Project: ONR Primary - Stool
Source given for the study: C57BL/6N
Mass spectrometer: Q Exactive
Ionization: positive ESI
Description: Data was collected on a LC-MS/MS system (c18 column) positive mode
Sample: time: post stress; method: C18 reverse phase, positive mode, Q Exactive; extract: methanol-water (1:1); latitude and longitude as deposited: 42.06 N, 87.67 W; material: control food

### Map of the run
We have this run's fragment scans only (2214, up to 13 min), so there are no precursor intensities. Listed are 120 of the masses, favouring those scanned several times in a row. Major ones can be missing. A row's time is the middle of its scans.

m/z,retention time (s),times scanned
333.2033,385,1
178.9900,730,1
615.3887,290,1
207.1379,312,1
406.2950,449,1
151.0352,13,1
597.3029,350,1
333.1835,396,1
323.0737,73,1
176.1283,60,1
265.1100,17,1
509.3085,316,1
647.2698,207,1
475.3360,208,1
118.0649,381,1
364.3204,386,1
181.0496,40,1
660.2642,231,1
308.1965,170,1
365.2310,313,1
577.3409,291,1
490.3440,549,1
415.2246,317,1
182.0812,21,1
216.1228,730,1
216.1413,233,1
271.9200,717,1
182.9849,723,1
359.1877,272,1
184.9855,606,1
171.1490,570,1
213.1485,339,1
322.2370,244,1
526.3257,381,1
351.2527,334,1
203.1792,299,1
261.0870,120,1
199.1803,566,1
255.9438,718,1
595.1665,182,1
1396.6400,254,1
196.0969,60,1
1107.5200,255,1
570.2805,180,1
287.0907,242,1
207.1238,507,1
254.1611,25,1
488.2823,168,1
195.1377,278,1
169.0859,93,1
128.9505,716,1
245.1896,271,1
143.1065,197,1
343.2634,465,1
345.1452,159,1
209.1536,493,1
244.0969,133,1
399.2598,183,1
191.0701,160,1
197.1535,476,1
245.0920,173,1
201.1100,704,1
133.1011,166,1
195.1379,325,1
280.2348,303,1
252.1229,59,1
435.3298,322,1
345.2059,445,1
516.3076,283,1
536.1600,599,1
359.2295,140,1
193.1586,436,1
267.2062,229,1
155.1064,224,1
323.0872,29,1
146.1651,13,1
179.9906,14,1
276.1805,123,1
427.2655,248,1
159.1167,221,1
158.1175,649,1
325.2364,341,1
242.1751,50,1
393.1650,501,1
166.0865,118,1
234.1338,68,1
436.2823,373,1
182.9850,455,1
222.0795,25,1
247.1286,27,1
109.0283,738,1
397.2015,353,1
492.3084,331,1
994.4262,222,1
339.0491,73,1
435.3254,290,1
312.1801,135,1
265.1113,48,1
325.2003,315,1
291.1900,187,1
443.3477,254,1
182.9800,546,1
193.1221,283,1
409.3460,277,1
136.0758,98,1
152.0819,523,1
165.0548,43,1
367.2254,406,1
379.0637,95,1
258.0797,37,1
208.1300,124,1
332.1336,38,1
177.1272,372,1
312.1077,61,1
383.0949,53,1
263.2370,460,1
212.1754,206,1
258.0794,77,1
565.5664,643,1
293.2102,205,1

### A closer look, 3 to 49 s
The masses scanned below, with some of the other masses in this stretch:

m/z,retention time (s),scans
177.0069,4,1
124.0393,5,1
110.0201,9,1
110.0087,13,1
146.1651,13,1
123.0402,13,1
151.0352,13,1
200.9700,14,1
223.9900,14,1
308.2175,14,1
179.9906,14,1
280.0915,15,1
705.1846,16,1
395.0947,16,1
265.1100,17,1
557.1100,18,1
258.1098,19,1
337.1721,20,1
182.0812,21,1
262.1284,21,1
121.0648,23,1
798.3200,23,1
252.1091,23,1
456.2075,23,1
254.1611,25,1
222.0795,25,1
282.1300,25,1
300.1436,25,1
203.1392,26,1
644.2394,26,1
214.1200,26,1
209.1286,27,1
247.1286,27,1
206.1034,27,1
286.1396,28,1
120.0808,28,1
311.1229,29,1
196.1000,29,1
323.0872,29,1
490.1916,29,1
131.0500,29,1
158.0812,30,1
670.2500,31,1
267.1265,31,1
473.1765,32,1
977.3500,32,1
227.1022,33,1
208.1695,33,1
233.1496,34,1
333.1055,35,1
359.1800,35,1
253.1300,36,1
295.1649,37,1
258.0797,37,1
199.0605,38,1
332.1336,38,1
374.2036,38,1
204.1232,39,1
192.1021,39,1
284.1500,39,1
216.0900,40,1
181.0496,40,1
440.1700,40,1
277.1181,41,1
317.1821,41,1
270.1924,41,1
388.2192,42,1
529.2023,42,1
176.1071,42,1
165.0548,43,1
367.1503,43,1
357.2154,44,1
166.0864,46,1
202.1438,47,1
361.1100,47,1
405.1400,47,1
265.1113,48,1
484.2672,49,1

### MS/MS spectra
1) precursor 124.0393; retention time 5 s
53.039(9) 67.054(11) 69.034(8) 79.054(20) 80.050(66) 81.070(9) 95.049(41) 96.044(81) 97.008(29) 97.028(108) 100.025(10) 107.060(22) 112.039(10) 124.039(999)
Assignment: Likely formula C6H5NO2 ([M+H]+, ion C6H6NO2+).
Chance of each structure for C6H5NO2 [M+H]+:
nicotinic acid, O=C(O)c1cccnc1 (0.46)
Isonicotinic acid, O=C(O)c1ccncc1 (0.07)
something else (0.47)
Fragment ions:
124.039 C6H6NO2+ precursor
97.028 C5H5O2+ loss of HCN
96.044 C5H6NO+ loss of CO
80.050 C5H6N+ loss of CO2
69.034 C4H5O+ loss of C2HNO
53.039 C4H5+ loss of C2HNO2

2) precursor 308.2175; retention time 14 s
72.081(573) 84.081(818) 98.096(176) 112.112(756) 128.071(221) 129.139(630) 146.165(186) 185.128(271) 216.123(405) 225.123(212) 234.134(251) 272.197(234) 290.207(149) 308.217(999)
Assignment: Likely formula C13H29N3O5 ([M+H]+, ion C13H30N3O5+). Class: Organooxygen compounds.
Fragment ions:
308.217 C13H30N3O5+ precursor
290.207 C13H28N3O4+ loss of H2O
272.197 C13H26N3O3+ loss of 2 H2O
234.134 C10H20NO5+ loss of C3H10N2
216.123 C10H18NO4+
146.165 C7H20N3+ loss of C6H10O5
129.139 C7H17N2+ loss of C6H13NO5
128.071 C6H10NO2+
112.112 C7H14N+ loss of C6H16N2O5
98.096 C6H12N+
84.081 C5H10N+
72.081 C4H10N+

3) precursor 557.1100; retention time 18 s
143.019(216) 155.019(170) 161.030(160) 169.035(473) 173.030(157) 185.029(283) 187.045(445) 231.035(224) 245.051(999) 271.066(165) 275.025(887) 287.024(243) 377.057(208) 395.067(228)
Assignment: Tentative formulas, best first: C18H25N2O18+, score 0.42.

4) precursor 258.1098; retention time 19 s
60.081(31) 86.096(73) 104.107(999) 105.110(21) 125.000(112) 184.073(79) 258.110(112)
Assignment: Level 2: Glycero-3-phosphocholine | C8H20NO6P | [M+H]+ | C[N+](C)(C)CCOP(=O)([O-])OCC(O)CO. Class: Lipids and lipid-like molecules > Glycerophospholipids.
Fragment ions:
258.110 C8H21NO6P+ precursor
184.073 C5H15NO4P+ loss of C3H6O2
125.000 C2H6O4P+ loss of C6H15NO2
104.107 C5H14NO+ loss of C3H7O5P
86.096 C5H12N+ loss of C3H9O6P
60.081 C3H10N+ loss of C5H11O6P

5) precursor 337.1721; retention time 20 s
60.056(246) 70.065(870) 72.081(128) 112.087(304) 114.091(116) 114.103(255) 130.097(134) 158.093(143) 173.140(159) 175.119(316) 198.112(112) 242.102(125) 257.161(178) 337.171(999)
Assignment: Likely formula C12H24N4O7 ([M+H]+, ion C12H25N4O7+).
Chance of each structure for C12H24N4O7 [M+H]+:
N2-Fructopyranosylarginine, N=C(N)NCCCC(NCC1(O)OCC(O)C(O)C1O)C(=O)O (0.22)
NC(N)=NCCCC(NCC(=O)C(O)C(O)C(O)CO)C(=O)O (0.09)
NC(N)=NCCCC(NC1C(O)OC(CO)C(O)C1O)C(=O)O (0.05)
something else (0.64)
Fragment ions:
337.171 C12H25N4O7+ precursor
257.161 C11H21N4O3+ loss of CH4O4
242.102 C11H16NO5+
198.112 C10H16NO3+ loss of C2H9N3O4
175.119 C6H15N4O2+ loss of C6H10O5
173.140 C7H17N4O+ loss of C5H8O6
158.093 C6H12N3O2+ loss of C6H13NO5
130.097 C5H12N3O+
114.103 C5H12N3+
114.091 C6H12NO+
112.087 C5H10N3+
72.081 C4H10N+
70.065 C4H8N+

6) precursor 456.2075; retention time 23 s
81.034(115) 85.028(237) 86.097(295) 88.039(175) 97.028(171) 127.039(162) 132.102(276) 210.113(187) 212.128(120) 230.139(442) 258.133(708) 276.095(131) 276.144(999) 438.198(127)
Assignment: The ion is C18H34NO12+.
Fragment ions:
438.198 C18H32NO11+ loss of H2O
276.144 C12H22NO6+ loss of C6H12O6
258.133 C12H20NO5+ loss of C6H14O7
230.139 C11H20NO4+
212.128 C11H18NO3+
210.113 C11H16NO3+
132.102 C6H14NO2+
127.039 C6H7O3+
97.028 C5H5O2+
88.039 C3H6NO2+
86.097 C5H12N+
85.028 C4H5O2+
81.034 C5H5O+

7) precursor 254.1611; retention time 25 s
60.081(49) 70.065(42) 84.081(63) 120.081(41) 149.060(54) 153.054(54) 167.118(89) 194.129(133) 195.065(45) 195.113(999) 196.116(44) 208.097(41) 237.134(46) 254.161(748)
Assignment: The ion is C11H20N5O2+. Class: Carboxylic acids and derivatives.
Fragment ions:
254.161 C11H20N5O2+ precursor
237.134 C11H17N4O2+ loss of NH3
195.113 C10H15N2O2+ loss of CH5N3
194.129 C10H16N3O+ loss of CH4N2O
167.118 C9H15N2O+ loss of C2H5N3O
120.081 C8H10N+ loss of C3H10N4O2
84.081 C5H10N+ loss of C6H10N4O2
70.065 C4H8N+ loss of C7H12N4O2
60.081 C3H10N+ loss of C8H10N4O2

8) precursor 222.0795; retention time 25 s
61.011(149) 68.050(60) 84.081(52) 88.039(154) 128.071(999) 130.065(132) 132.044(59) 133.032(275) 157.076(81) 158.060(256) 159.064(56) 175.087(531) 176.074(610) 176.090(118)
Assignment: Likely formula C8H15NO4S ([M+H]+, ion C8H16NO4S+). Class: Carboxylic acids and derivatives.
Fragment ions:
176.074 C7H14NO2S+ loss of CH2O2
133.032 C5H9O2S+ loss of C3H7NO2
132.044 C8H6NO+
128.071 C6H10NO2+ loss of C2H6O2S
88.039 C3H6NO2+ loss of C5H10O2S
84.081 C5H10N+ loss of C3H6O4S
68.050 C4H6N+ loss of C4H10O4S
61.011 C2H5S+ loss of C6H11NO4

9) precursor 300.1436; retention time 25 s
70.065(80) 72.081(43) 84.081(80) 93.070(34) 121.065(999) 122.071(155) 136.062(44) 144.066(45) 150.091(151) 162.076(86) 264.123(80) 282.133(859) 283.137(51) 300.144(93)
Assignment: Likely formula C14H21NO6 ([M+H]+, ion C14H22NO6+).
Chance of each structure for C14H21NO6 [M+H]+:
OCC1OC(O)(CNCCc2ccc(O)cc2)C(O)C1O (in silico) (0.07)
O=C(CNCCc1ccc(O)cc1)C(O)C(O)C(O)CO (in silico) (0.07)
something else (0.86)
Fragment ions:
300.144 C14H22NO6+ precursor
282.133 C14H20NO5+ loss of H2O
264.123 C14H18NO4+ loss of 2 H2O
162.076 C6H12NO4+ loss of C8H10O2
150.091 C9H12NO+ loss of C5H10O5
144.066 C6H10NO3+ loss of C8H12O3
121.065 C8H9O+ loss of C6H13NO5
84.081 C5H10N+
72.081 C4H10N+
70.065 C4H8N+

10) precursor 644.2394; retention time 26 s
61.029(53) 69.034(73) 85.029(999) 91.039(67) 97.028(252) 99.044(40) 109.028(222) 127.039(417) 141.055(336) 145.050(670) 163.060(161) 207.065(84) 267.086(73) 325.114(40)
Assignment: The ion is C25H42NO18+.
Fragment ions:
325.114 C12H21O10+
267.086 C13H15O6+
207.065 C11H11O4+
163.060 C6H11O5+
145.050 C6H9O4+
141.055 C7H9O3+
127.039 C6H7O3+
109.028 C6H5O2+
99.044 C5H7O2+
97.028 C5H5O2+
91.039 C3H7O3+
85.029 C4H5O2+
69.034 C4H5O+
61.029 C2H5O2+

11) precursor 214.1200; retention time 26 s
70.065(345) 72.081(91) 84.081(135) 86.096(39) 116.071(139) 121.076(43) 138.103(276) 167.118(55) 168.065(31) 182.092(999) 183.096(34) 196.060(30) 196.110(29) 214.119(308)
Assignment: Small ions: 167.118 C9H15N2O+, 138.103 C7H12N3+, 116.071 C5H10NO2+, 84.081 C5H10N+, 72.081 C4H10N+, 70.065 C4H8N+. Commonly read as 70.065 (proline immonium), though other structures fit.

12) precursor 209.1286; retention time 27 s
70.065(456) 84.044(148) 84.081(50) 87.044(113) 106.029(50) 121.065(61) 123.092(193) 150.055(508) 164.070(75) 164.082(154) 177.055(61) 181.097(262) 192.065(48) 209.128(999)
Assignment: The ion is C11H17N2O2+.
Fragment ions:
209.128 C11H17N2O2+ precursor
181.097 C9H13N2O2+ loss of C2H4
164.070 C9H10NO2+ loss of C2H7N
150.055 C8H8NO2+ loss of C3H9N
123.092 C7H11N2+ loss of C4H6O2
121.065 C8H9O+ loss of C3H8N2O
106.029 C6H4NO+ loss of C5H13NO
87.044 C4H7O2+ loss of C7H10N2
84.081 C5H10N+ loss of C6H7NO2
84.044 C4H6NO+ loss of C7H11NO
70.065 C4H8N+ loss of C7H9NO2

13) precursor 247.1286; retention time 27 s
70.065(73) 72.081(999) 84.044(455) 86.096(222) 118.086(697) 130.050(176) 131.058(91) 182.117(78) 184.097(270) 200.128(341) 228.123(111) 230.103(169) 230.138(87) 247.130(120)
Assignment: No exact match. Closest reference: gamma-Glutamylleucine, CC(C)CC(NC(=O)CCC(N)C(=O)O)C(=O)O ([M+H]+ 261.1445), shifted by -14.0157 (-CH2). So [M+H]+ of C10H18N2O5. The scaffold is a hypothesis.
Fragment ions:
247.130 C10H19N2O5+ precursor
230.103 C10H16NO5+ loss of NH3
184.097 C9H14NO3+ loss of CH5NO2
130.050 C5H8NO3+ loss of C5H11NO2
118.086 C5H12NO2+ loss of C5H7NO3
86.096 C5H12N+ loss of C5H7NO5
84.044 C4H6NO+ loss of C6H13NO4
72.081 C4H10N+ loss of C6H9NO5

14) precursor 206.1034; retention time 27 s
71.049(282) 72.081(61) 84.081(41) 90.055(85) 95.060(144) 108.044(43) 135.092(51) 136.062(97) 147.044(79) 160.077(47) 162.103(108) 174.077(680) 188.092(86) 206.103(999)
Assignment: The ion is best explained as C9H12N5O+.
Fragment ions:
206.103 C9H12N5O+ precursor
188.092 C9H10N5+ loss of H2O
174.077 C8H8N5+ loss of CH4O
136.062 C5H6N5+ loss of C4H6O
135.092 C8H11N2+ loss of CHN3O
108.044 C6H6NO+ loss of C3H6N4
95.060 C5H7N2+ loss of C4H5N3O
84.081 C5H10N+ loss of C4H2N4O
71.049 C4H7O+ loss of C5H5N5

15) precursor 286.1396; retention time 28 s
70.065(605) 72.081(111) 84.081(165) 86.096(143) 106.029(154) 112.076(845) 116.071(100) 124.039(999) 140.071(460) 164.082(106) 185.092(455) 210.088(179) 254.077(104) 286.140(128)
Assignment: Likely formula C12H19N3O5 ([M+H]+, ion C12H20N3O5+).
Fragment ions:
286.140 C12H20N3O5+ precursor
210.088 C9H12N3O3+ loss of C3H8O2
185.092 C8H13N2O3+ loss of C4H7NO2
164.082 C8H10N3O+ loss of C4H10O4
140.071 C7H10NO2+ loss of C5H10N2O3
124.039 C6H6NO2+ loss of C6H14N2O3
116.071 C5H10NO2+ loss of C7H10N2O3
112.076 C6H10NO+ loss of C6H10N2O4
106.029 C6H4NO+ loss of C6H16N2O4
86.096 C5H12N+
84.081 C5H10N+
72.081 C4H10N+
70.065 C4H8N+

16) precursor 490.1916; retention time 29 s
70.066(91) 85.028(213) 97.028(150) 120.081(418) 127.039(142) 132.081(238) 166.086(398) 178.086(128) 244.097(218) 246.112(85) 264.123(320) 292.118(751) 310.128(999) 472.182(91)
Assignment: The ion is C21H32NO12+.
Fragment ions:
472.182 C21H30NO11+ loss of H2O
310.128 C15H20NO6+ loss of C6H12O6
292.118 C15H18NO5+ loss of C6H14O7
264.123 C14H18NO4+
246.112 C14H16NO3+
244.097 C14H14NO3+
178.086 C10H12NO2+
166.086 C9H12NO2+
132.081 C9H10N+
127.039 C6H7O3+
120.081 C8H10N+
97.028 C5H5O2+
85.028 C4H5O2+
70.066 C4H8N+

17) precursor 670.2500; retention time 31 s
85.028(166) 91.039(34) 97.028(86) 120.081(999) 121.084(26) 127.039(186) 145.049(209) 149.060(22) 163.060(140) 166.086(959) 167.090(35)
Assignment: Tentative composition C26H41N5NaO14+. This ion alone may not settle the call.
Fragment ions:
166.086 C9H12NO2+
163.060 C6H11O5+
127.039 C6H7O3+
120.081 C8H10N+
97.028 C5H5O2+
85.028 C4H5O2+

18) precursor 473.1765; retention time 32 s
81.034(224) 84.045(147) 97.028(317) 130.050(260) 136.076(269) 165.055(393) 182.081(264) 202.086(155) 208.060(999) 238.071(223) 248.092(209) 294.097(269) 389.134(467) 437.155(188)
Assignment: Likely formula C20H28N2O11 ([M+H]+, ion C20H29N2O11+). Class: Carboxylic acids and derivatives.
Chance of each structure for C20H28N2O11 [M+H]+:
O=C(CCC(NCC(=O)C(O)C(O)C(O)CO)C(=O)O)NC(Cc1ccc(O)cc1)C(=O)O (in silico) (0.12)
something else (0.88)
Fragment ions:
437.155 C20H25N2O9+ loss of 2 H2O
389.134 C19H21N2O7+
294.097 C14H16NO6+ loss of C6H13NO5
248.092 C13H14NO4+
238.071 C11H12NO5+
208.060 C10H10NO4+
202.086 C12H12NO2+
182.081 C9H12NO3+
165.055 C9H9O3+
136.076 C8H10NO+
130.050 C5H8NO3+
97.028 C5H5O2+
84.045 C4H6NO+
81.034 C5H5O+

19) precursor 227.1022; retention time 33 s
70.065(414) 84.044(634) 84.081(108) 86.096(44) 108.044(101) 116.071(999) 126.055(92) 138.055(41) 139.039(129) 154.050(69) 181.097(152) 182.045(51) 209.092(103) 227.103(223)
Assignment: Level 2: PyroGlu-Pro | C10H14N2O4 | [M+H]+ | O=C1CCC(C(=O)N2CCCC2C(=O)O)N1. (Carboxylic acids and derivatives).
Fragment ions:
227.103 C10H15N2O4+ precursor
209.092 C10H13N2O3+ loss of H2O
182.045 C8H8NO4+ loss of C2H7N
181.097 C9H13N2O2+ loss of CH2O2
154.050 C7H8NO3+ loss of C3H7NO
139.039 C7H7O3+ loss of C3H8N2O
138.055 C7H8NO2+ loss of C3H7NO2
126.055 C6H8NO2+ loss of C4H7NO2
116.071 C5H10NO2+ loss of C5H5NO2
86.096 C5H12N+ loss of C5H3NO4
84.081 C5H10N+ loss of C5H5NO4
84.044 C4H6NO+ loss of C6H9NO3
70.065 C4H8N+ pyrrolinium (proline/pyrrolidine immonium)

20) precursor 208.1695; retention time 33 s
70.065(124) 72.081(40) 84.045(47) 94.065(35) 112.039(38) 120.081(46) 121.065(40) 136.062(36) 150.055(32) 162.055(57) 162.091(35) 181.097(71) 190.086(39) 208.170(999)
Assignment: Tentative composition C13H22NO+.

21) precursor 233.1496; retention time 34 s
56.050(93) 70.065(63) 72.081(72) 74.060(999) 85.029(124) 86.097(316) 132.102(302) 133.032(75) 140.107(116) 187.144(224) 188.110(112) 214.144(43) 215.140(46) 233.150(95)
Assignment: The ion is C10H21N2O4+. Class: Carboxylic acids and derivatives.
Fragment ions:
233.150 C10H21N2O4+ precursor
215.140 C10H19N2O3+ loss of H2O
187.144 C9H19N2O2+ loss of CH2O2
140.107 C8H14NO+ loss of C2H7NO3
132.102 C6H14NO2+ loss of C4H7NO2
86.097 C5H12N+ loss of C5H9NO4
85.029 C4H5O2+ loss of C6H16N2O2
74.060 C3H8NO+ loss of C7H13NO3
72.081 C4H10N+ loss of C6H11NO4
70.065 C4H8N+ loss of C6H13NO4
56.050 C3H6N+ loss of C7H15NO4

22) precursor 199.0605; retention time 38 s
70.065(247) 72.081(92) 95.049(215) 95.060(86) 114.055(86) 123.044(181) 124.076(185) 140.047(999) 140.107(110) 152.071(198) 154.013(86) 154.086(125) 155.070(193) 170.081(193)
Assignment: Precursor loses CO2 to 155.070. Small ions: 155.070 C8H11O3+, 154.013 C6H4NO4+, 123.044 C7H7O2+, 95.060 C5H7N2+, 95.049 C6H7O+.

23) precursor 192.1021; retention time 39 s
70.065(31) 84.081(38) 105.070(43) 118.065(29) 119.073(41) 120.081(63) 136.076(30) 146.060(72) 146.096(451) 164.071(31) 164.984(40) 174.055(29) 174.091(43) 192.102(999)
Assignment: The ion is C11H14NO2+.
Fragment ions:
192.102 C11H14NO2+ precursor
174.091 C11H12NO+ loss of H2O
164.071 C9H10NO2+ loss of C2H4
146.096 C10H12N+ loss of CH2O2
146.060 C9H8NO+ loss of C2H6O
136.076 C8H10NO+ loss of C3H4O
120.081 C8H10N+ loss of C3H4O2
118.065 C8H8N+ loss of C3H6O2
105.070 C8H9+ loss of C3H5NO2
84.081 C5H10N+ loss of C6H4O2
70.065 C4H8N+ loss of C7H6O2

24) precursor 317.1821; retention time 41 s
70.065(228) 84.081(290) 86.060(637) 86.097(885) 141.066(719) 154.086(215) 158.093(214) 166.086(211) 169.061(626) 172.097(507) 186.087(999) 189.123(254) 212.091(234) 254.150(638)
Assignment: Likely formula C13H24N4O5 ([M+H]+, ion C13H25N4O5+). Class: Polypeptides.
Chance of each structure for C13H24N4O5 [M+H]+:
Ala-Asn-Leu, CC(C)CC(NC(=O)C(CC(N)=O)NC(=O)C(C)N)C(=O)O (0.14)
Ala-Asn-Ile, CCC(C)C(NC(=O)C(CC(N)=O)NC(=O)C(C)N)C(=O)O (0.07)
something else (0.79)
Fragment ions:
254.150 C12H20N3O3+ loss of CH5NO2
212.091 C10H14NO4+ loss of C3H11N3O
189.123 C8H17N2O3+ loss of C5H8N2O2
186.087 C7H12N3O3+ loss of C6H13NO2
172.097 C8H14NO3+ loss of C5H11N3O2
169.061 C7H9N2O3+ loss of C6H16N2O2
166.086 C9H12NO2+ loss of C4H13N3O3
158.093 C6H12N3O2+ loss of C7H13NO3
154.086 C8H12NO2+ loss of C5H13N3O3
141.066 C6H9N2O2+ loss of C7H16N2O3
86.097 C5H12N+
86.060 C4H8NO+
84.081 C5H10N+
70.065 C4H8N+

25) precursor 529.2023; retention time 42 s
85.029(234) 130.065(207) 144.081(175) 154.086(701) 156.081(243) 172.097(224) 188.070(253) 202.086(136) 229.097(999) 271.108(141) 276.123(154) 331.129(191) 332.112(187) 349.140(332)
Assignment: Likely formula C23H32N2O12 ([M+H]+, ion C23H33N2O12+).
Fragment ions:
349.140 C17H21N2O6+ loss of C6H12O6
332.112 C17H18NO6+ loss of C6H15NO6
331.129 C17H19N2O5+ loss of C6H14O7
276.123 C15H18NO4+
271.108 C15H15N2O3+
229.097 C13H13N2O2+
202.086 C12H12NO2+
188.070 C11H10NO2+
172.097 C8H14NO3+
156.081 C11H10N+
154.086 C8H12NO2+
144.081 C10H10N+
130.065 C9H8N+
85.029 C4H5O2+

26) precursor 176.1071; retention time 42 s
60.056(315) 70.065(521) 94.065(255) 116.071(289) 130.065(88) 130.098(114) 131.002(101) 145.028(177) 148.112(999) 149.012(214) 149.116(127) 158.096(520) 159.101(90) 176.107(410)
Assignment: The ion is C11H14NO+.
Fragment ions:
176.107 C11H14NO+ precursor
158.096 C11H12N+ loss of H2O
148.112 C10H14N+ loss of CO
130.065 C9H8N+ loss of C2H6O
94.065 C6H8N+ loss of C5H6O
70.065 C4H8N+ loss of C7H6O

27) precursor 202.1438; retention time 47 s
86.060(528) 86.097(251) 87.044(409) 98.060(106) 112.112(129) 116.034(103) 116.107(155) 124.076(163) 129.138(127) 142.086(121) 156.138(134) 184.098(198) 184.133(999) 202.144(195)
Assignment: Likely formula C10H19NO3 ([M+H]+, ion C10H20NO3+).
Fragment ions:
202.144 C10H20NO3+ precursor
184.133 C10H18NO2+ loss of H2O
156.138 C9H18NO+ loss of CH2O2
142.086 C7H12NO2+ loss of C3H8O
124.076 C7H10NO+
116.107 C6H14NO+ loss of C4H6O2
116.034 C4H6NO3+ loss of C6H14
112.112 C7H14N+ loss of C3H6O3
98.060 C5H8NO+ loss of C5H12O2
87.044 C4H7O2+ loss of C6H13NO
86.097 C5H12N+ loss of C5H8O3
86.060 C4H8NO+ loss of C6H12O2

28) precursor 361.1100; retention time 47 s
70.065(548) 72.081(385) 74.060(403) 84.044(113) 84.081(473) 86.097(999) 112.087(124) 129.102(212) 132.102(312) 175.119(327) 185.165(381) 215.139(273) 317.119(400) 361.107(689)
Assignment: Precursor loses CO2 to 317.119. Small ions: 132.102 C6H14NO2+, 86.097 C5H12N+, 84.081 C5H10N+, 84.044 C4H6NO+, 74.060 C3H8NO+, 72.081 C4H10N+, 70.065 C4H8N+. Commonly read as 86.097 (leucine or isoleucine immonium), 84.081 (lysine or pipecolate immonium), 70.065 (proline immonium), though other structures fit.

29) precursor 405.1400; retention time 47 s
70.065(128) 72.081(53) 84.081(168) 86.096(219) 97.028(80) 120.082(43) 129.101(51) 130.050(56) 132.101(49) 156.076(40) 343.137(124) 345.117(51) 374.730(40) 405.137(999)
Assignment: Small ions: 156.076 C6H10N3O2+, 130.050 C5H8NO3+, 97.028 C5H5O2+, 86.096 C5H12N+, 84.081 C5H10N+, 72.081 C4H10N+, 70.065 C4H8N+. Commonly read as 86.096 (leucine or isoleucine immonium), 84.081 (lysine or pipecolate immonium), 70.065 (proline immonium), though other structures fit.

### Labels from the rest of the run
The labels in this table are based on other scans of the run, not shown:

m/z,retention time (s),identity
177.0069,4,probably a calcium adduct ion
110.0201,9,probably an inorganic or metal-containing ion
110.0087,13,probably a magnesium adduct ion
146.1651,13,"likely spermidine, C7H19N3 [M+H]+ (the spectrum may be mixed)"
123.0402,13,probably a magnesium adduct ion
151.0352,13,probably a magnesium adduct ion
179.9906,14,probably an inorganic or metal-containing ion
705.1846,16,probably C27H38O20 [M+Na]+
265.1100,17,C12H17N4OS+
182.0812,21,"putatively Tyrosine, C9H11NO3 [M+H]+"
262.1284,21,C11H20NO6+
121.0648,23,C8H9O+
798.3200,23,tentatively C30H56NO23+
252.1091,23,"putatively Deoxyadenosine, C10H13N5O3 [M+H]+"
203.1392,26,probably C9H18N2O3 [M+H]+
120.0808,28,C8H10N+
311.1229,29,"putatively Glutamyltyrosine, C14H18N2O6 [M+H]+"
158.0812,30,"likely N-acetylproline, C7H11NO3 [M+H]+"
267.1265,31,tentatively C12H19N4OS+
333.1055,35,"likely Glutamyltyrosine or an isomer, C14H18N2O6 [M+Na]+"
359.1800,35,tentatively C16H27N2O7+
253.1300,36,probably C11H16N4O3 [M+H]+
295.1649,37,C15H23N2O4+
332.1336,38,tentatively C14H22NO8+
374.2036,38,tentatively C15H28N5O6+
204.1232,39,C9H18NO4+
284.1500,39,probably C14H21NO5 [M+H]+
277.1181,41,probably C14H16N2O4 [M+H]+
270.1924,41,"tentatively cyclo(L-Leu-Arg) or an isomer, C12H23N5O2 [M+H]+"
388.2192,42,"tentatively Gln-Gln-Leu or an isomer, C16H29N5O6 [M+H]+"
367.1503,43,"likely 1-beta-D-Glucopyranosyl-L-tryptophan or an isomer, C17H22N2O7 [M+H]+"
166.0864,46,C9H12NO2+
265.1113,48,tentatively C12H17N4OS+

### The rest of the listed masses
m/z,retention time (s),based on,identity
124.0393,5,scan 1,probably C6H5NO2 [M+H]+
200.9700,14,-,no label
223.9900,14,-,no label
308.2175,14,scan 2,probably C13H29N3O5 [M+H]+
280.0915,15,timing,probably [M+Na]+ of the molecule that gives 258.1098 (putatively Glycero-3-phosphocholine)
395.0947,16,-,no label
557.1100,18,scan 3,no label
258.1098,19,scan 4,"putatively Glycero-3-phosphocholine, C8H20NO6P [M+H]+"
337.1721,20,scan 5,probably C12H24N4O7 [M+H]+
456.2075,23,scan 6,C18H34NO12+
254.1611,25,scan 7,C11H20N5O2+
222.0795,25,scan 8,probably C8H15NO4S [M+H]+
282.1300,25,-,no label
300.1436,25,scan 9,probably C14H21NO6 [M+H]+
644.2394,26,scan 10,C25H42NO18+
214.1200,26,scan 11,no label
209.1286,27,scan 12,C11H17N2O2+
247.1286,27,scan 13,probably C10H18N2O5 [M+H]+
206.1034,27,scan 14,C9H12N5O+
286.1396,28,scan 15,probably C12H19N3O5 [M+H]+
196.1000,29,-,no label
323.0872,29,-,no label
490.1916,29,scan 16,C21H32NO12+
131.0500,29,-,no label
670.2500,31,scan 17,tentatively C26H41N5NaO14+
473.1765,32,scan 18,probably C20H28N2O11 [M+H]+
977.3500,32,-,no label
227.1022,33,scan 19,"putatively PyroGlu-Pro, C10H14N2O4 [M+H]+"
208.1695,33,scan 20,tentatively C13H22NO+
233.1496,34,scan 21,C10H21N2O4+
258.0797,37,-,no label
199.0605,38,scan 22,no label
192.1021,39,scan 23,C11H14NO2+
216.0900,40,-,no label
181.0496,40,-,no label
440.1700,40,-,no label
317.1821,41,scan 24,probably C13H24N4O5 [M+H]+
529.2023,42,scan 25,probably C23H32N2O12 [M+H]+
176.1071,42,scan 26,C11H14NO+
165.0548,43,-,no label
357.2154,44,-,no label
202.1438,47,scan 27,probably C10H19NO3 [M+H]+
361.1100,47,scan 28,no label
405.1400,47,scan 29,no label
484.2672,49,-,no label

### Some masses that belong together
- At 19 s, 2 masses probably come from one molecule, putatively Glycero-3-phosphocholine (C8H20NO6P): 258.1098 [M+H]+ and 280.0915 [M+Na]+.